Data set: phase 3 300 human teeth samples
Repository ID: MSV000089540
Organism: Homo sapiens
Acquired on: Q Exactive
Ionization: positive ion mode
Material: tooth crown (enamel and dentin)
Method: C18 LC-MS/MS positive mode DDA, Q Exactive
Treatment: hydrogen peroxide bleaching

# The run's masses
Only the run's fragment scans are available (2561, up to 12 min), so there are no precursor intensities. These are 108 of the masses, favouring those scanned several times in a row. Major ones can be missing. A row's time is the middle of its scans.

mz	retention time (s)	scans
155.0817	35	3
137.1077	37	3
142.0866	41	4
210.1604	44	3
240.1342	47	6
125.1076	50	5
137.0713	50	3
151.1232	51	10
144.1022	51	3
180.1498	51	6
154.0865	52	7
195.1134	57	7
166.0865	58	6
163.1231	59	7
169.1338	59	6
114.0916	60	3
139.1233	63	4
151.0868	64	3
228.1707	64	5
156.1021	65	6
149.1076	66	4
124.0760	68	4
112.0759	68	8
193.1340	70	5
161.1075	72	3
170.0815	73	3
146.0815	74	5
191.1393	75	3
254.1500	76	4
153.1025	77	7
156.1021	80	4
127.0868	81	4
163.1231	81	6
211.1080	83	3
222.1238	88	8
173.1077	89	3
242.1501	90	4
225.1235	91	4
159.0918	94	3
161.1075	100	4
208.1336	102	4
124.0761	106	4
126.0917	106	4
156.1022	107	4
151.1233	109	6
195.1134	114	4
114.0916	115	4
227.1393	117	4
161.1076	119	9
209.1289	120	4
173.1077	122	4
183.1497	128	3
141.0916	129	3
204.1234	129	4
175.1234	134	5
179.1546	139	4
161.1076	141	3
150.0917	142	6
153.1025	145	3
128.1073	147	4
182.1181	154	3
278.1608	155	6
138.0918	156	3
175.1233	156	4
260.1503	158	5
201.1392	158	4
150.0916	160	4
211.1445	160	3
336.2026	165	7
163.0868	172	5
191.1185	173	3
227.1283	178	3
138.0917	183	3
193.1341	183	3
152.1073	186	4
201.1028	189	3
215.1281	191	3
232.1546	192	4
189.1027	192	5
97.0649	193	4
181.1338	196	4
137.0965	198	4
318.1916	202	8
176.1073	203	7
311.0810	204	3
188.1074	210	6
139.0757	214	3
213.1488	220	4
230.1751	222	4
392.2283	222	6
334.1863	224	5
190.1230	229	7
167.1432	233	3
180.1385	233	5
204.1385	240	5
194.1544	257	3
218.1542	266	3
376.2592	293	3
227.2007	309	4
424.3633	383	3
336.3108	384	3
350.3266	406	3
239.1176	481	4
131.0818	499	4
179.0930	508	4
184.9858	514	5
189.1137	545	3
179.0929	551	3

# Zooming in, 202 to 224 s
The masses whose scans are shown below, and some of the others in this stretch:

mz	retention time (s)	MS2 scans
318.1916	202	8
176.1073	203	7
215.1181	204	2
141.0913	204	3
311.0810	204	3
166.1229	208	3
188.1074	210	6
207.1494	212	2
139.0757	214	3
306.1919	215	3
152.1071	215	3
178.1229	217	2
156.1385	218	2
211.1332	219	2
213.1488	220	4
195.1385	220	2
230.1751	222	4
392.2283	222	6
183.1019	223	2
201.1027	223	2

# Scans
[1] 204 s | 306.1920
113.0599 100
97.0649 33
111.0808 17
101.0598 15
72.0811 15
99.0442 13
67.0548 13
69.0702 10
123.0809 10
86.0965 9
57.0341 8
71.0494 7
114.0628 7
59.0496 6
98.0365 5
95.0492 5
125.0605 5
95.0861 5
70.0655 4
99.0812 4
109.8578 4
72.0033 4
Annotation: Likely formula C14H24O6 ([M+NH4]+, ion C14H28NO6+). (p = 0.94).
Fragment ions: m/z 125.0605 C7H9O2+ | m/z 123.0809 C8H11O+ | m/z 113.0599 C6H9O2+ | m/z 111.0808 C7H11O+ | m/z 101.0598 C5H9O2+ | m/z 99.0812 C6H11O+ | m/z 99.0442 C5H7O2+ | m/z 97.0649 C6H9O+ | m/z 95.0861 C7H11+ | m/z 95.0492 C6H7O+ | m/z 71.0494 C4H7O+ | m/z 69.0702 C5H9+ | m/z 67.0548 C5H7+ | m/z 59.0496 C3H7O+ | m/z 57.0341 C3H5O+

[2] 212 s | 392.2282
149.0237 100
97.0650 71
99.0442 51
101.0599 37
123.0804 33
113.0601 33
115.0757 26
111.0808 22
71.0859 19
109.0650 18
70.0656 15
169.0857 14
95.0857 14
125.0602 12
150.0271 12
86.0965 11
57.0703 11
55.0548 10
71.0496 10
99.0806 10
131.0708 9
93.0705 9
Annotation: Likely formula C18H30O8 ([M+NH4]+, ion C18H34NO8+). (p = 0.97).
Fragment ions: m/z 169.0857 C9H13O3+ | m/z 149.0237 C8H5O3+ | m/z 131.0708 C6H11O3+ | m/z 125.0602 C7H9O2+ | m/z 123.0804 C8H11O+ | m/z 115.0757 C6H11O2+ | m/z 113.0601 C6H9O2+ | m/z 111.0808 C7H11O+ | m/z 109.0650 C7H9O+ | m/z 101.0599 C5H9O2+ | m/z 99.0806 C6H11O+ | m/z 99.0442 C5H7O2+ | m/z 97.0650 C6H9O+ | m/z 95.0857 C7H11+ | m/z 93.0705 C7H9+ | m/z 71.0859 C5H11+ | m/z 71.0496 C4H7O+ | m/z 57.0703 C4H9+ | m/z 55.0548 C4H7+

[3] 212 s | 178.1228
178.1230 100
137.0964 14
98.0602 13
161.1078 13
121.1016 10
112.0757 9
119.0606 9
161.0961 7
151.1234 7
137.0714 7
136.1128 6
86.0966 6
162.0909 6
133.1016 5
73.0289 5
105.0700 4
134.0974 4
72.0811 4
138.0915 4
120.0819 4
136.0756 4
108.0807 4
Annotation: The ion is C11H16NO+. (p = 0.97).
Fragment ions: m/z 178.1230 C11H16NO+ precursor | m/z 162.0909 C10H12NO+ (CH4 lost) | m/z 161.0961 C11H13O+ (NH3 lost) | m/z 138.0915 C8H12NO+ (C3H4 lost) | m/z 137.0964 C9H13O+ (C2H3N lost) | m/z 136.1128 C9H14N+ (C2H2O lost) | m/z 136.0756 C8H10NO+ (C3H6 lost) | m/z 134.0974 C9H12N+ (C2H4O lost) | m/z 133.1016 C10H13+ (CH3NO lost) | m/z 121.1016 C9H13+ (C2H3NO lost) | m/z 120.0819 C8H10N+ (C3H6O lost) | m/z 112.0757 C6H10NO+ (C5H6 lost) | m/z 108.0807 C7H10N+ (C4H6O lost) | m/z 105.0700 C8H9+ (C3H7NO lost) | m/z 98.0602 C5H8NO+ (C6H8 lost) | m/z 86.0966 C5H12N+ (C6H4O lost) | m/z 72.0811 C4H10N+

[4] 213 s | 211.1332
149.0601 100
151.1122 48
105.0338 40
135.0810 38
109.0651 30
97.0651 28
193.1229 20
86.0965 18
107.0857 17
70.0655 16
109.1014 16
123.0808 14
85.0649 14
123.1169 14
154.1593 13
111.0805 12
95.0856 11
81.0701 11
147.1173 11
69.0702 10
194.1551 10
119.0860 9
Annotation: Precursor ion composition C12H19O3+; no structure assigned.
Fragment ions: m/z 193.1229 C12H17O2+ (H2O lost) | m/z 151.1122 C10H15O+ (C2H4O2 lost) | m/z 149.0601 C9H9O2+ | m/z 147.1173 C11H15+ (CH2O2 + H2O lost) | m/z 135.0810 C9H11O+ (C3H8O2 lost) | m/z 123.1169 C9H15+ (C3H4O3 lost) | m/z 123.0808 C8H11O+ (C4H8O2 lost) | m/z 119.0860 C9H11+ (C3H8O3 lost) | m/z 111.0805 C7H11O+ | m/z 109.1014 C8H13+ | m/z 109.0651 C7H9O+ | m/z 107.0857 C8H11+ | m/z 105.0338 C7H5O+ | m/z 97.0651 C6H9O+ | m/z 95.0856 C7H11+ | m/z 85.0649 C5H9O+ | m/z 81.0701 C6H9+ | m/z 69.0702 C5H9+

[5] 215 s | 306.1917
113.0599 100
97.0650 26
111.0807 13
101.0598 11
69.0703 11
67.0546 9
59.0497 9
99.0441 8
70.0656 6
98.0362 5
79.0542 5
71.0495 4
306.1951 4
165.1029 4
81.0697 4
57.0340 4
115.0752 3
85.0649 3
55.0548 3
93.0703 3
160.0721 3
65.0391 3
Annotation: Likely formula C14H24O6 ([M+NH4]+, ion C14H28NO6+). (p = 0.95).
Fragment ions: m/z 306.1951 C14H28NO6+ precursor | m/z 113.0599 C6H9O2+ | m/z 111.0807 C7H11O+ | m/z 101.0598 C5H9O2+ | m/z 99.0441 C5H7O2+ | m/z 97.0650 C6H9O+ | m/z 79.0542 C6H7+ | m/z 71.0495 C4H7O+ | m/z 69.0703 C5H9+ | m/z 67.0546 C5H7+ | m/z 59.0497 C3H7O+

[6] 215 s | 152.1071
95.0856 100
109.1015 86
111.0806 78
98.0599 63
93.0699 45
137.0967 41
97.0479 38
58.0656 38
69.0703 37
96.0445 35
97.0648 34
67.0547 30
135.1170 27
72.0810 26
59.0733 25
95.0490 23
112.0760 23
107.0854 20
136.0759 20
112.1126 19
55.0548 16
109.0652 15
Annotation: The ion is C9H14NO+. (p = 0.97).
Fragment ions: m/z 136.0759 C8H10NO+ (CH4 lost) | m/z 112.0760 C6H10NO+ (C3H4 lost) | m/z 111.0806 C7H11O+ (C2H3N lost) | m/z 109.1015 C8H13+ (HNCO lost) | m/z 109.0652 C7H9O+ (C2H5N lost) | m/z 107.0854 C8H11+ (CH3NO lost) | m/z 98.0599 C5H8NO+ (C4H6 lost) | m/z 97.0648 C6H9O+ (C3H5N lost) | m/z 96.0445 C5H6NO+ (C4H8 lost) | m/z 95.0856 C7H11+ (C2H3NO lost) | m/z 95.0490 C6H7O+ (C3H7N lost) | m/z 93.0699 C7H9+ (C2H5NO lost) | m/z 72.0810 C4H10N+ (C5H4O lost) | m/z 69.0703 C5H9+ (C4H5NO lost) | m/z 67.0547 C5H7+ (C4H7NO lost) | m/z 58.0656 C3H8N+ (C6H6O lost) | m/z 55.0548 C4H7+ (C5H7NO lost)

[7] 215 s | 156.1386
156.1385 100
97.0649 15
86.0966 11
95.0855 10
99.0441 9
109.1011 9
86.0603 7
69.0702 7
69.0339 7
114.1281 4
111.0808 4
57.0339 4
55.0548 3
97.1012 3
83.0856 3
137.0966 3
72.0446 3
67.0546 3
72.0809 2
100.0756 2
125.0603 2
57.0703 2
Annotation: Likely formula C9H17NO ([M+H]+, ion C9H18NO+). (p = 0.94).
Fragment ions: m/z 156.1385 C9H18NO+ precursor | m/z 114.1281 C7H16N+ (C2H2O lost) | m/z 111.0808 C7H11O+ (C2H7N lost) | m/z 109.1011 C8H13+ (CH5NO lost) | m/z 100.0756 C5H10NO+ (C4H8 lost) | m/z 97.1012 C7H13+ (C2H5NO lost) | m/z 97.0649 C6H9O+ (C3H9N lost) | m/z 95.0855 C7H11+ (C2H7NO lost) | m/z 86.0966 C5H12N+ (C4H6O lost) | m/z 86.0603 C4H8NO+ (C5H10 lost) | m/z 83.0856 C6H11+ (C3H7NO lost) | m/z 72.0809 C4H10N+ (C5H8O lost) | m/z 72.0446 C3H6NO+ (C6H12 lost) | m/z 69.0702 C5H9+ (C4H9NO lost) | m/z 69.0339 C4H5O+ (C5H13N lost) | m/z 67.0546 C5H7+ (C4H11NO lost) | m/z 57.0703 C4H9+ (C5H9NO lost) | m/z 57.0339 C3H5O+ (C6H13N lost) | m/z 55.0548 C4H7+

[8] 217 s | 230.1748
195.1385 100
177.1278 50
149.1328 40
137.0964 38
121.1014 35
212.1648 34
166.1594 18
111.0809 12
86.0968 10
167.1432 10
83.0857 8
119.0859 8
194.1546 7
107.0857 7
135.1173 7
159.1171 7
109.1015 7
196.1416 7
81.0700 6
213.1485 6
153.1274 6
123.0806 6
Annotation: The ion is C12H24NO3+. (p = 1.00). Class: Lactones.
Fragment ions: m/z 213.1485 C12H21O3+ (NH3 lost) | m/z 212.1648 C12H22NO2+ (H2O lost) | m/z 195.1385 C12H19O2+ (H2O + NH3 lost) | m/z 194.1546 C12H20NO+ (2 H2O lost) | m/z 177.1278 C12H17O+ (2 H2O + NH3 lost) | m/z 167.1432 C11H19O+ (CH5NO2 lost) | m/z 166.1594 C11H20N+ (CH2O2 + H2O lost) | m/z 159.1171 C12H15+ | m/z 153.1274 C10H17O+ (C2H7NO2 lost) | m/z 149.1328 C11H17+ | m/z 137.0964 C9H13O+ | m/z 135.1173 C10H15+ | m/z 123.0806 C8H11O+ | m/z 121.1014 C9H13+ | m/z 119.0859 C9H11+ | m/z 111.0809 C7H11O+ | m/z 109.1015 C8H13+ | m/z 107.0857 C8H11+ | m/z 83.0857 C6H11+ | m/z 81.0700 C6H9+

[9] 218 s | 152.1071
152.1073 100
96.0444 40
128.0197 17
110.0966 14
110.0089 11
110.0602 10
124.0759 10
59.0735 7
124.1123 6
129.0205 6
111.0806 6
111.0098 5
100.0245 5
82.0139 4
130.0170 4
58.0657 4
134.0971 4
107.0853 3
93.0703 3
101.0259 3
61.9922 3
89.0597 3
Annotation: The ion is C9H14NO+. (p = 0.99).
Fragment ions: m/z 152.1073 C9H14NO+ precursor | m/z 134.0971 C9H12N+ (H2O lost) | m/z 124.1123 C8H14N+ (CO lost) | m/z 124.0759 C7H10NO+ (C2H4 lost) | m/z 111.0806 C7H11O+ (C2H3N lost) | m/z 110.0966 C7H12N+ (C2H2O lost) | m/z 110.0602 C6H8NO+ (C3H6 lost) | m/z 107.0853 C8H11+ (CH3NO lost) | m/z 96.0444 C5H6NO+ (C4H8 lost) | m/z 93.0703 C7H9+ (C2H5NO lost) | m/z 58.0657 C3H8N+ (C6H6O lost)

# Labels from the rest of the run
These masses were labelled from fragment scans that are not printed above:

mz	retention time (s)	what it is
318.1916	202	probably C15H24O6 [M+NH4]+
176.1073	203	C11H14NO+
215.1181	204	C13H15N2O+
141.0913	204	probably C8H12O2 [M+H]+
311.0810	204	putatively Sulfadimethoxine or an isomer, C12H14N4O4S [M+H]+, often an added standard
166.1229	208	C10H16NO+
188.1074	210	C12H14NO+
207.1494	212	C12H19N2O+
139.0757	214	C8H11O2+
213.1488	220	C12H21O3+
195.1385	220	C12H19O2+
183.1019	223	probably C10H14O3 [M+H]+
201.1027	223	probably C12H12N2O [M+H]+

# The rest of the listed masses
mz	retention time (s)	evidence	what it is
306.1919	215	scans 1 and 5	probably C14H24O6 [M+NH4]+
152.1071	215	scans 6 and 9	C9H14NO+
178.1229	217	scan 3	C11H16NO+
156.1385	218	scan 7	probably C9H17NO [M+H]+
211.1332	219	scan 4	C12H19O3+
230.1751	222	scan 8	C12H24NO3+
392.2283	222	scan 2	probably C18H30O8 [M+NH4]+